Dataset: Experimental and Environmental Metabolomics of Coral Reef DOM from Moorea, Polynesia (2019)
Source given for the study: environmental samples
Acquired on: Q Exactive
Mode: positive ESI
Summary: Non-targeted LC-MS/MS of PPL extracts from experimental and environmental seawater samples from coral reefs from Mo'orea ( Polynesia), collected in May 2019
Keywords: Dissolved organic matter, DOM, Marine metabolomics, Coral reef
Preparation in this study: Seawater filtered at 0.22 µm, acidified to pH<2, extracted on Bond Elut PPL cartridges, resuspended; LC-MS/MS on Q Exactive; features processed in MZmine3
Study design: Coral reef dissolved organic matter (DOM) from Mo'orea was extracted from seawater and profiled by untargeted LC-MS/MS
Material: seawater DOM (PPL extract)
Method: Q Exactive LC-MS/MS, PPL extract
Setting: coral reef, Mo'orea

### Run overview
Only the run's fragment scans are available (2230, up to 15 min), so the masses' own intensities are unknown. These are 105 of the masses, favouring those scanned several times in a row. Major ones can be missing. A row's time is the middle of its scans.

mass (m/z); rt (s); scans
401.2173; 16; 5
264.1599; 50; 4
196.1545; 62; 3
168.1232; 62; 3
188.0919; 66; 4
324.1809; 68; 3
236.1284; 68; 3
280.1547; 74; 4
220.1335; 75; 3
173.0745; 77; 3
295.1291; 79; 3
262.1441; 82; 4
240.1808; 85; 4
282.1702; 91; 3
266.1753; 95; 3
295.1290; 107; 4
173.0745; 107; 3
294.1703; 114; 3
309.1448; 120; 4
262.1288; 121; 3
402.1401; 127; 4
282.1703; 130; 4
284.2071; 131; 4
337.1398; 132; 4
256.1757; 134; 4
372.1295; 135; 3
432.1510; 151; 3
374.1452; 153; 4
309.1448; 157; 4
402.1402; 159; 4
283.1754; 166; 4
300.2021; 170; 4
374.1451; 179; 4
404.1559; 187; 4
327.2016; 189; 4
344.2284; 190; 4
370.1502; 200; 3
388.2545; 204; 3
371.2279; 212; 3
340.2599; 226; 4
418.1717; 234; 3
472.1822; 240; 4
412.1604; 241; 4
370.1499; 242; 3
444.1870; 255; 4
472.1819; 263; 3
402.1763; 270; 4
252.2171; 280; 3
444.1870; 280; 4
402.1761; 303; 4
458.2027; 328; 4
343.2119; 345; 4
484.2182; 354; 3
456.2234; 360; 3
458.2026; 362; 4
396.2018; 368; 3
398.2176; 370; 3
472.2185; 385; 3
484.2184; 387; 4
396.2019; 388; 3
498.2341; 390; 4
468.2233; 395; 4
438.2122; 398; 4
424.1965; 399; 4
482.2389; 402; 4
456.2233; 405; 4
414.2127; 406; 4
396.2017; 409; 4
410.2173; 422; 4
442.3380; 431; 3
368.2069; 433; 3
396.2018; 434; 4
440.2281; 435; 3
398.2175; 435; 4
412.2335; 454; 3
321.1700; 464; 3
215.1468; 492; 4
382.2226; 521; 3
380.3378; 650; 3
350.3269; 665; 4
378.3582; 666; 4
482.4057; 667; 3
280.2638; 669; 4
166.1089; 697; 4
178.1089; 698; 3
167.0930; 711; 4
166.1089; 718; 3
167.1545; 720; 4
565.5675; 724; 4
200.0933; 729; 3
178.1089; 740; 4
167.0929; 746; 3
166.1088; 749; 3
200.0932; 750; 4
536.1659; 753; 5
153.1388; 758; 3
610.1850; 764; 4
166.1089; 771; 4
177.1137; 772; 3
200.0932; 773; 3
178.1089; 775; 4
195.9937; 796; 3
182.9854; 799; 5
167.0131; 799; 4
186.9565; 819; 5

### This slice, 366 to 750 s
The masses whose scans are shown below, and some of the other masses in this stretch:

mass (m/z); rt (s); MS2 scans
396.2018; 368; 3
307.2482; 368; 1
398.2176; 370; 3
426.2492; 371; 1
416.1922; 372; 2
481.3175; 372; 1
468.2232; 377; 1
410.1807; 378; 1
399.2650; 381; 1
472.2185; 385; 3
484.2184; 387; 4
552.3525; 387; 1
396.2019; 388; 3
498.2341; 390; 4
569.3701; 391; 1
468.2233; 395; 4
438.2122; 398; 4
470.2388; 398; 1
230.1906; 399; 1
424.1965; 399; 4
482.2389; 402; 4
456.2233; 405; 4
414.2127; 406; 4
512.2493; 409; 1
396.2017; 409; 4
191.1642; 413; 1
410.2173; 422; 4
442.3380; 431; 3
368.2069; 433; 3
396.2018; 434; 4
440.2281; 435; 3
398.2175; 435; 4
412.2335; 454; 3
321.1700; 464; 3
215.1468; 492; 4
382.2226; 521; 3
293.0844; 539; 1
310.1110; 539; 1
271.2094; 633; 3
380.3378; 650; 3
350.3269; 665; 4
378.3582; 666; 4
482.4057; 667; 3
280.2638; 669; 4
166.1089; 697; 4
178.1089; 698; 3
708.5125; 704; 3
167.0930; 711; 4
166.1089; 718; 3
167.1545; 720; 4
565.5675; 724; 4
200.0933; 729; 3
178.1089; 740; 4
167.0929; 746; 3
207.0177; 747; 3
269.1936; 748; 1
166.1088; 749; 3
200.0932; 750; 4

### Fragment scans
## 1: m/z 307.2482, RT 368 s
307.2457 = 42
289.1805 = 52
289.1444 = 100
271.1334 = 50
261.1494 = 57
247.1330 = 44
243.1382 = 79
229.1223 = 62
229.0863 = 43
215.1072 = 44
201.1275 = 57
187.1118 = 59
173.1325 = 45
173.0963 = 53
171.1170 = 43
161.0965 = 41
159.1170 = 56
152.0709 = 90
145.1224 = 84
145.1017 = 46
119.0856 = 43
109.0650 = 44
Tentative composition C16H35O5+. A better scan would help confirm this.

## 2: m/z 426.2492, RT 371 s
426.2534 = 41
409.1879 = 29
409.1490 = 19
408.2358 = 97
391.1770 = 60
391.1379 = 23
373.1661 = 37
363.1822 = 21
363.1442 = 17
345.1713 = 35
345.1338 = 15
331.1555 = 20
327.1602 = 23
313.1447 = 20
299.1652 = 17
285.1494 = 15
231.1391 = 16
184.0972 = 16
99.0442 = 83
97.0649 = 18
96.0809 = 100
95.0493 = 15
Tentative composition C22H36NO7+. A better scan would help confirm this.
Peak formulas, by exact mass:
  426.2534: C22H36NO7+ precursor
  327.1602: C20H23O4+
  313.1447: C19H21O4+
  299.1652: C19H23O3+
  231.1391: C15H19O2+ (C7H17NO5 lost)
  184.0972: C9H14NO3+
  99.0442: C5H7O2+
  97.0649: C6H9O+
  96.0809: C6H10N+
  95.0493: C6H7O+

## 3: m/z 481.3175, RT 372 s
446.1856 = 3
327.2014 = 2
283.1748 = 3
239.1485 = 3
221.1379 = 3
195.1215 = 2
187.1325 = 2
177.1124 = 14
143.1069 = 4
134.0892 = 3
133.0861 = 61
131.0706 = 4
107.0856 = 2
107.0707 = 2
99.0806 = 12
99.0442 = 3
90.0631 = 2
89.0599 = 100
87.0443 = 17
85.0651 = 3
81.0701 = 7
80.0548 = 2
Small ions: 133.0861 C6H13O3+, 99.0806 C6H11O+, 89.0599 C4H9O2+, 87.0443 C4H7O2+, 81.0701 C6H9+. Often a marker: 133.0861 (polyethylene glycol unit), 89.0599 (polyethylene glycol unit); isomers are possible. Candidate ion formulas, none certain: C27H45O7+ 0.28.

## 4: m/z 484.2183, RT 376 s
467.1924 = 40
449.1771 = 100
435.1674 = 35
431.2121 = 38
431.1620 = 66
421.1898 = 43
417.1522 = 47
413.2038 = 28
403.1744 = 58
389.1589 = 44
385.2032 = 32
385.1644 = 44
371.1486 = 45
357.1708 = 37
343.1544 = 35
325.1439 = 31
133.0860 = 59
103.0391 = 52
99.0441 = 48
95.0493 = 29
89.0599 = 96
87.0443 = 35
Composition C23H34NO10+; not identified further.
Peak formulas, by exact mass:
  467.1924: C23H31O10+ (NH3 lost)
  413.2038: C20H31NO8+•
  389.1589: C21H25O7+
  385.1644: C22H25O6+
  371.1486: C21H23O6+
  357.1708: C21H25O5+
  343.1544: C20H23O5+
  325.1439: C20H21O4+
  133.0860: C6H13O3+
  103.0391: C4H7O3+
  99.0441: C5H7O2+
  95.0493: C6H7O+
  89.0599: C4H9O2+
  87.0443: C4H7O2+

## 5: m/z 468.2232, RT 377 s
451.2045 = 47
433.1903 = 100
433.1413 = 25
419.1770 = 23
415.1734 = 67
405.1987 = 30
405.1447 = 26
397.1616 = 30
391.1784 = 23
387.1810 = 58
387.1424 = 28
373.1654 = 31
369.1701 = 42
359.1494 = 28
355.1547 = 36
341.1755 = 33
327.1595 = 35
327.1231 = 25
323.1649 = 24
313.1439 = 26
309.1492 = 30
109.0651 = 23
Composition C23H34NO9+; not identified further.
Peak formulas, by exact mass:
  405.1987: C18H31NO9+•
  387.1810: C22H27O6+
  373.1654: C21H25O6+
  369.1701: C22H25O5+
  359.1494: C20H23O6+
  355.1547: C21H23O5+
  341.1755: C21H25O4+
  327.1595: C20H23O4+
  323.1649: C21H23O3+
  309.1492: C20H21O3+
  109.0651: C7H9O+

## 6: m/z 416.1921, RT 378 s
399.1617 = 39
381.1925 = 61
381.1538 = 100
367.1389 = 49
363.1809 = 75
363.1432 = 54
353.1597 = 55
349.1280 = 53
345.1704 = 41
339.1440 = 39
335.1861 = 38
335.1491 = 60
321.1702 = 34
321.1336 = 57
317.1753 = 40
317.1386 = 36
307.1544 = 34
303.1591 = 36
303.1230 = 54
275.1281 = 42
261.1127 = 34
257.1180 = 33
Ion C19H30NO9+, likely [M+NH4]+ of C19H26O9; structure open.
Peak formulas, by exact mass:
  367.1389: C18H23O8+
  353.1597: C18H25O7+ (CH5NO2 lost)
  349.1280: C18H21O7+
  339.1440: C17H23O7+ (C2H7NO2 lost)
  335.1491: C18H23O6+
  321.1702: C18H25O5+ (CH5NO4 lost)
  321.1336: C17H21O6+
  317.1386: C18H21O5+
  307.1544: C17H23O5+ (C2H7NO4 lost)
  303.1591: C18H23O4+
  303.1230: C17H19O5+
  275.1281: C16H19O4+
  257.1180: C16H17O3+

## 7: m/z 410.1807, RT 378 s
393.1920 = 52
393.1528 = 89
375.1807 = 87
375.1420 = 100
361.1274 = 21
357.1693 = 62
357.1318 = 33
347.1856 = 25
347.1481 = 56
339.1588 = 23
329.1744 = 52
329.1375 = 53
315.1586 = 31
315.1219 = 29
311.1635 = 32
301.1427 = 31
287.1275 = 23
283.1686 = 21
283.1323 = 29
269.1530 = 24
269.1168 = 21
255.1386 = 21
Ion C20H28NO8+, likely [M+NH4]+ of C20H24O8; structure open.

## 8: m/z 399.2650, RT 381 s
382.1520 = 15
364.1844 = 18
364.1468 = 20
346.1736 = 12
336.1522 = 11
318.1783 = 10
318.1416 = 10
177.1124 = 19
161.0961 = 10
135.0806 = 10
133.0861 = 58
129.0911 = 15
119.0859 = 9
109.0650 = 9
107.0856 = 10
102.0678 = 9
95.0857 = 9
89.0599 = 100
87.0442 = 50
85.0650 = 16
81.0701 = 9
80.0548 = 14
Small ions: 135.0806 C9H11O+, 133.0861 C6H13O3+, 129.0911 C7H13O2+, 119.0859 C9H11+, 109.0650 C7H9O+, 107.0856 C8H11+, 95.0857 C7H11+, 89.0599 C4H9O2+, 87.0442 C4H7O2+, 85.0650 C5H9O+, 81.0701 C6H9+. Often a marker: 133.0861 (polyethylene glycol unit), 89.0599 (polyethylene glycol unit); isomers are possible.

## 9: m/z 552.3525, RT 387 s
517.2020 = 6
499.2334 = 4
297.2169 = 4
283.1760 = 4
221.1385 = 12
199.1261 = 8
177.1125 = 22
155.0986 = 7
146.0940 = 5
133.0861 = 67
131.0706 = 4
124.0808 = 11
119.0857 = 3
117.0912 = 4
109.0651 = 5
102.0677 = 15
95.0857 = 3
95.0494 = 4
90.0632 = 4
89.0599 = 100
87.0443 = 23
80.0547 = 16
Small ions: 133.0861 C6H13O3+, 89.0599 C4H9O2+, 87.0443 C4H7O2+. Often a marker: 133.0861 (polyethylene glycol unit), 89.0599 (polyethylene glycol unit); isomers are possible.

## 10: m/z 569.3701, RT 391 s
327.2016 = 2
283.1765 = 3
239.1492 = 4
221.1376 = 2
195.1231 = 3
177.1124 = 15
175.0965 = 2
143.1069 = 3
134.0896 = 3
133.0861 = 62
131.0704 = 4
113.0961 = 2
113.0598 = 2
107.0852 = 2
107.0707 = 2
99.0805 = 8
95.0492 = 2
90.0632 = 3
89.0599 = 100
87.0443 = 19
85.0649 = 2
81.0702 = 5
Small ions: 133.0861 C6H13O3+, 99.0805 C6H11O+, 89.0599 C4H9O2+, 87.0443 C4H7O2+. Often a marker: 133.0861 (polyethylene glycol unit), 89.0599 (polyethylene glycol unit); isomers are possible. Candidate ion formulas, none certain: C31H53O9+ 0.30.

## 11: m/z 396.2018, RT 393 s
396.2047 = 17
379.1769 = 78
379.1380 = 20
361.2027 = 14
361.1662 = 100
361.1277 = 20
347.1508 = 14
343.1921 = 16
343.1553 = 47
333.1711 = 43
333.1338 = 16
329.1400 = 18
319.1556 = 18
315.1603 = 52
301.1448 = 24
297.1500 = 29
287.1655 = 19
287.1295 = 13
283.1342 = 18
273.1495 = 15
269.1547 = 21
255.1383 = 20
Ion C20H30NO7+, likely [M+NH4]+ of C20H26O7; structure open.

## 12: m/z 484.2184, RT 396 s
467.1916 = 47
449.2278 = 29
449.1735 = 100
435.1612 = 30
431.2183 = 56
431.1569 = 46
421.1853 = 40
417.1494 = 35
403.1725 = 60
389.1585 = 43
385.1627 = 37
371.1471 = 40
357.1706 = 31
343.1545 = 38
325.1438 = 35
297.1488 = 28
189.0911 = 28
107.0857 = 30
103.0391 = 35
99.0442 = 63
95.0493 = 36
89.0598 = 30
Ion C23H34NO10+, likely [M+NH4]+ of C23H30O10; structure open.
Peak formulas, by exact mass:
  467.1916: C23H31O10+ (NH3 lost)
  421.1853: C22H29O8+ (CH5NO2 lost)
  357.1706: C21H25O5+
  343.1545: C20H23O5+
  325.1438: C20H21O4+
  189.0911: C12H13O2+
  107.0857: C8H11+
  103.0391: C4H7O3+
  99.0442: C5H7O2+
  95.0493: C6H7O+
  89.0598: C4H9O2+

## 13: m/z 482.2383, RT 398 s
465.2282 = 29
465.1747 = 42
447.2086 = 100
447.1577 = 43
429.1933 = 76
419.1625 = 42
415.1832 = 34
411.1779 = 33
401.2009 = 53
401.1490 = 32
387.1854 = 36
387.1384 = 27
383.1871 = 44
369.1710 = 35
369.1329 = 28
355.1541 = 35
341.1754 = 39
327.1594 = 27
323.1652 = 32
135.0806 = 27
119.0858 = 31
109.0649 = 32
Composition C24H36NO9+; not identified further.

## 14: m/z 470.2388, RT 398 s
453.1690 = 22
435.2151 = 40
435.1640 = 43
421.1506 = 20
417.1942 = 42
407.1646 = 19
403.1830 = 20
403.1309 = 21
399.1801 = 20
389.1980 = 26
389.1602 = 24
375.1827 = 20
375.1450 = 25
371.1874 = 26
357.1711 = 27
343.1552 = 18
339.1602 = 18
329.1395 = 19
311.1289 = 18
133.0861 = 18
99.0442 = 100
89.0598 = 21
Ion C23H36NO9+, likely [M+NH4]+ of C23H32O9; structure open.
Peak formulas, by exact mass:
  403.1830: C18H29NO9+•
  399.1801: C23H27O6+
  389.1602: C21H25O7+
  375.1450: C20H23O7+
  357.1711: C21H25O5+
  343.1552: C20H23O5+
  339.1602: C21H23O4+
  133.0861: C6H13O3+
  99.0442: C5H7O2+
  89.0598: C4H9O2+

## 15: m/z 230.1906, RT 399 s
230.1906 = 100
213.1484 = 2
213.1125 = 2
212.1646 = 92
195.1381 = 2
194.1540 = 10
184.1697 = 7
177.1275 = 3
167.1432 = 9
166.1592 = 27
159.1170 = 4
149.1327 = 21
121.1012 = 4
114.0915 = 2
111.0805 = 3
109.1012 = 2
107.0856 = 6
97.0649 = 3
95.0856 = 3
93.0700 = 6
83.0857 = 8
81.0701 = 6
Small ions: 149.1327 C11H17+, 107.0856 C8H11+, 93.0700 C7H9+, 83.0857 C6H11+, 81.0701 C6H9+.

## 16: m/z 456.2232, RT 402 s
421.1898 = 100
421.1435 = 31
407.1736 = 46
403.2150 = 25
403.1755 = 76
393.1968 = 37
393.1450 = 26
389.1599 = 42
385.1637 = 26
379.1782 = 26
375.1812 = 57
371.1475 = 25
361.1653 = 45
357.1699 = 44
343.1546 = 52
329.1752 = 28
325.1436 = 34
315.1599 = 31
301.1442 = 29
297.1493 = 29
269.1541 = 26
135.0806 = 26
Ion C22H34NO9+, likely [M+NH4]+ of C22H30O9; structure open.
Peak formulas, by exact mass:
  403.1755: C22H27O7+ (2 H2O + NH3 lost)
  389.1599: C21H25O7+
  375.1812: C21H27O6+
  361.1653: C20H25O6+
  357.1699: C21H25O5+
  343.1546: C20H23O5+
  329.1752: C20H25O4+
  325.1436: C20H21O4+
  315.1599: C19H23O4+
  297.1493: C19H21O3+
  135.0806: C9H11O+

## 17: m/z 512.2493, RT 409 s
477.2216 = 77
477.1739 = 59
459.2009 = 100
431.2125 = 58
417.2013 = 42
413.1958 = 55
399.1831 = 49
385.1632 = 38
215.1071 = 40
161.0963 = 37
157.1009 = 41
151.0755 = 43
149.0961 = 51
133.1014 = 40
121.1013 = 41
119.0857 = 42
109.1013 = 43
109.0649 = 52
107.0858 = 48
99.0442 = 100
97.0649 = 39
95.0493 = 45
Tentative composition C25H38NO10+.
Peak formulas, by exact mass:
  459.2009: C25H31O8+ (2 H2O + NH3 lost)
  413.1958: C24H29O6+
  215.1071: C14H15O2+
  161.0963: C11H13O+
  157.1009: C12H13+
  151.0755: C9H11O2+
  149.0961: C10H13O+
  133.1014: C10H13+
  121.1013: C9H13+
  119.0857: C9H11+
  109.1013: C8H13+
  109.0649: C7H9O+
  107.0858: C8H11+
  99.0442: C5H7O2+
  97.0649: C6H9O+
  95.0493: C6H7O+

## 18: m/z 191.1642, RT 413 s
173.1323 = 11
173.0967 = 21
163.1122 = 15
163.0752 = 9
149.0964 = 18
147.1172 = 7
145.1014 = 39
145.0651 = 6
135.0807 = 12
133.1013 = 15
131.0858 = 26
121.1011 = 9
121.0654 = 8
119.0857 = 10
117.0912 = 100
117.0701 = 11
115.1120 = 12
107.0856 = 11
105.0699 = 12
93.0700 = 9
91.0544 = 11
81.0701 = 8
Ion C10H23O3+, likely [M+H]+ of C10H22O3; structure open.

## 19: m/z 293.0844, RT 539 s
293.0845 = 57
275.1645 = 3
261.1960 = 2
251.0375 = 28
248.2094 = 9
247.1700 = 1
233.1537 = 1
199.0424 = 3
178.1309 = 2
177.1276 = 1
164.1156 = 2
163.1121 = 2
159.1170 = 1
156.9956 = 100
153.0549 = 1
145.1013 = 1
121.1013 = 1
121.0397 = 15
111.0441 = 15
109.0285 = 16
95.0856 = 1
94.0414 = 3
[M+H]+ of C15H16O4S; best candidate, uncertain: 4-((4-Isopropoxyphenyl)sulfonyl)phenol, CC(C)Oc1ccc(S(=O)(=O)c2ccc(O)cc2)cc1. Class: Benzene and substituted derivatives.
Peak formulas, by exact mass:
  293.0845: C15H17O4S+ precursor
  251.0375: C12H11O4S+ (C3H6 lost)
  156.9956: C6H5O3S+ (C9H12O lost)
  111.0441: C6H7O2+ (C9H10O2S lost)
  109.0285: C6H5O2+ (C9H12O2S lost)
Possible structures for C15H16O4S [M+H]+ (probability):
  53% 4-((4-Isopropoxyphenyl)sulfonyl)phenol, CC(C)Oc1ccc(S(=O)(=O)c2ccc(O)cc2)cc1
  47% something else

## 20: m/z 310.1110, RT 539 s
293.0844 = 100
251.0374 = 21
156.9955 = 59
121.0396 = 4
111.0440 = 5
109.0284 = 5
Comes out with scan 19, and together they fit one molecule, C15H16O4S, as [M+H]+ there and [M+NH4]+ here. [M+NH4]+ of C15H16O4S; best candidate, uncertain: 4-((4-Isopropoxyphenyl)sulfonyl)phenol, CC(C)Oc1ccc(S(=O)(=O)c2ccc(O)cc2)cc1.
Peak formulas, by exact mass:
  293.0844: C15H17O4S+ (NH3 lost)
  251.0374: C12H11O4S+ (C3H9N lost)
  156.9955: C6H5O3S+ (C9H15NO lost)
  111.0440: C6H7O2+ (C9H13NO2S lost)
  109.0284: C6H5O2+
Possible structures for C15H16O4S [M+NH4]+ (probability):
  60% 4-((4-Isopropoxyphenyl)sulfonyl)phenol, CC(C)Oc1ccc(S(=O)(=O)c2ccc(O)cc2)cc1
  40% something else

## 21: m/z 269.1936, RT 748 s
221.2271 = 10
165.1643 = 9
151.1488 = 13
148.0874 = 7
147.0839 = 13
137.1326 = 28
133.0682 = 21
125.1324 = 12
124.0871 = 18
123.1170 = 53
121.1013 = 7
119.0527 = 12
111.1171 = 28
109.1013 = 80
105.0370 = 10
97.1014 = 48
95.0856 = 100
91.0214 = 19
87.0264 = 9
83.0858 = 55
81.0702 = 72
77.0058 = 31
Tentative composition C16H29OS+.
Peak formulas, by exact mass:
  221.2271: C16H29+ (OS lost)
  165.1643: C12H21+ (C4H8OS lost)
  151.1488: C11H19+ (C5H10OS lost)
  147.0839: C7H15OS+ (C9H14 lost)
  137.1326: C10H17+ (C6H12OS lost)
  133.0682: C6H13OS+ (C10H16 lost)
  125.1324: C9H17+ (C7H12OS lost)
  123.1170: C9H15+ (C7H14OS lost)
  121.1013: C9H13+ (C7H16OS lost)
  119.0527: C5H11OS+ (C11H18 lost)
  111.1171: C8H15+ (C8H14OS lost)
  109.1013: C8H13+ (C8H16OS lost)
  105.0370: C4H9OS+ (C12H20 lost)
  97.1014: C7H13+ (C9H16OS lost)
  95.0856: C7H11+ (C9H18OS lost)
  91.0214: C3H7OS+ (C13H22 lost)
  87.0264: C4H7S+ (C12H22O lost)
  83.0858: C6H11+ (C10H18OS lost)
  81.0702: C6H9+ (C10H20OS lost)
  77.0058: C2H5OS+ (C14H24 lost)

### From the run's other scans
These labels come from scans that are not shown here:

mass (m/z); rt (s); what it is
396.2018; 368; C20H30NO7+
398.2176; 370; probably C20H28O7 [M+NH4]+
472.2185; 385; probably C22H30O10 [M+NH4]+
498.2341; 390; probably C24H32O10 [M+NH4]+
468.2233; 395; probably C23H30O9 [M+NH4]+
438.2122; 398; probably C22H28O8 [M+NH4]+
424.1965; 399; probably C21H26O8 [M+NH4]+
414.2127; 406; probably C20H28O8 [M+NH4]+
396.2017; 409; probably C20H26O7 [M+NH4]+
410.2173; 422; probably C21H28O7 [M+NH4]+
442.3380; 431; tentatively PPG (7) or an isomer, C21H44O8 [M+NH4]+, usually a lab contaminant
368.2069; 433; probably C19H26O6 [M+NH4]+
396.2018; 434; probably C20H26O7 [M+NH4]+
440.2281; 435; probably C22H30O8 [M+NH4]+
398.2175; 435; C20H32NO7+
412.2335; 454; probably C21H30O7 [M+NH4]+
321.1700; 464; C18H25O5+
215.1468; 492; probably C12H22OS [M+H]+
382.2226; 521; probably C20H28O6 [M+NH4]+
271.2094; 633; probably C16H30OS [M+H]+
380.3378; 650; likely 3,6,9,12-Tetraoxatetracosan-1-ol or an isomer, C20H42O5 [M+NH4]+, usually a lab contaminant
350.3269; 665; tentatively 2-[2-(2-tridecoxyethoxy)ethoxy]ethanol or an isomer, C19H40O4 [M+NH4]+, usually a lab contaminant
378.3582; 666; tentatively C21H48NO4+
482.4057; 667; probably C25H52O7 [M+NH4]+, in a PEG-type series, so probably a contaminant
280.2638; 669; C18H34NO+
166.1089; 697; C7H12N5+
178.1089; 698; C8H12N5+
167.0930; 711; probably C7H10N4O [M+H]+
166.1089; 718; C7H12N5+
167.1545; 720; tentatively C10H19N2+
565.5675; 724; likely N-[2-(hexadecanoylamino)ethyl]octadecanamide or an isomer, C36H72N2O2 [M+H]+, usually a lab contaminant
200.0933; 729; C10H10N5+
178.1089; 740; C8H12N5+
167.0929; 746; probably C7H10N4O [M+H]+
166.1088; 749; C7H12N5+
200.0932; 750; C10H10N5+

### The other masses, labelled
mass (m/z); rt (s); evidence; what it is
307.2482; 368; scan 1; tentatively C16H35O5+
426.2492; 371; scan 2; tentatively C22H36NO7+
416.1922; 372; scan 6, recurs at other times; probably C19H26O9 [M+NH4]+ (perhaps background, or a peak's tail)
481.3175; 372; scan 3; unknown
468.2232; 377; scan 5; C23H34NO9+
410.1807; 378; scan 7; probably C20H24O8 [M+NH4]+
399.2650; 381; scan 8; unknown
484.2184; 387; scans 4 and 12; probably C23H30O10 [M+NH4]+
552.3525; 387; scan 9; unknown
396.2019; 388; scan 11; probably C20H26O7 [M+NH4]+
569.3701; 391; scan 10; unknown
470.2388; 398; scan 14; probably C23H32O9 [M+NH4]+
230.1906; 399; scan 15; unknown
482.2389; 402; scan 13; probably C24H36NO9+
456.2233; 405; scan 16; probably C22H30O9 [M+NH4]+
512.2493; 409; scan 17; tentatively C25H38NO10+
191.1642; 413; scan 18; probably C10H22O3 [M+H]+
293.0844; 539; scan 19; tentatively 4-((4-Isopropoxyphenyl)sulfonyl)phenol, C15H16O4S [M+H]+, usually a lab contaminant
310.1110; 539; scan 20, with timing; probably [M+NH4]+ of the molecule that gives 293.0844 (tentatively 4-((4-Isopropoxyphenyl)sulfonyl)phenol), usually a lab contaminant
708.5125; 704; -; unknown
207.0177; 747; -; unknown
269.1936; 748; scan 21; tentatively C16H29OS+

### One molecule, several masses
- At 539 s, 2 masses probably come from one molecule, tentatively 4-((4-Isopropoxyphenyl)sulfonyl)phenol (C15H16O4S), usually a lab contaminant: 293.0844 [M+H]+ and 310.1110 [M+NH4]+.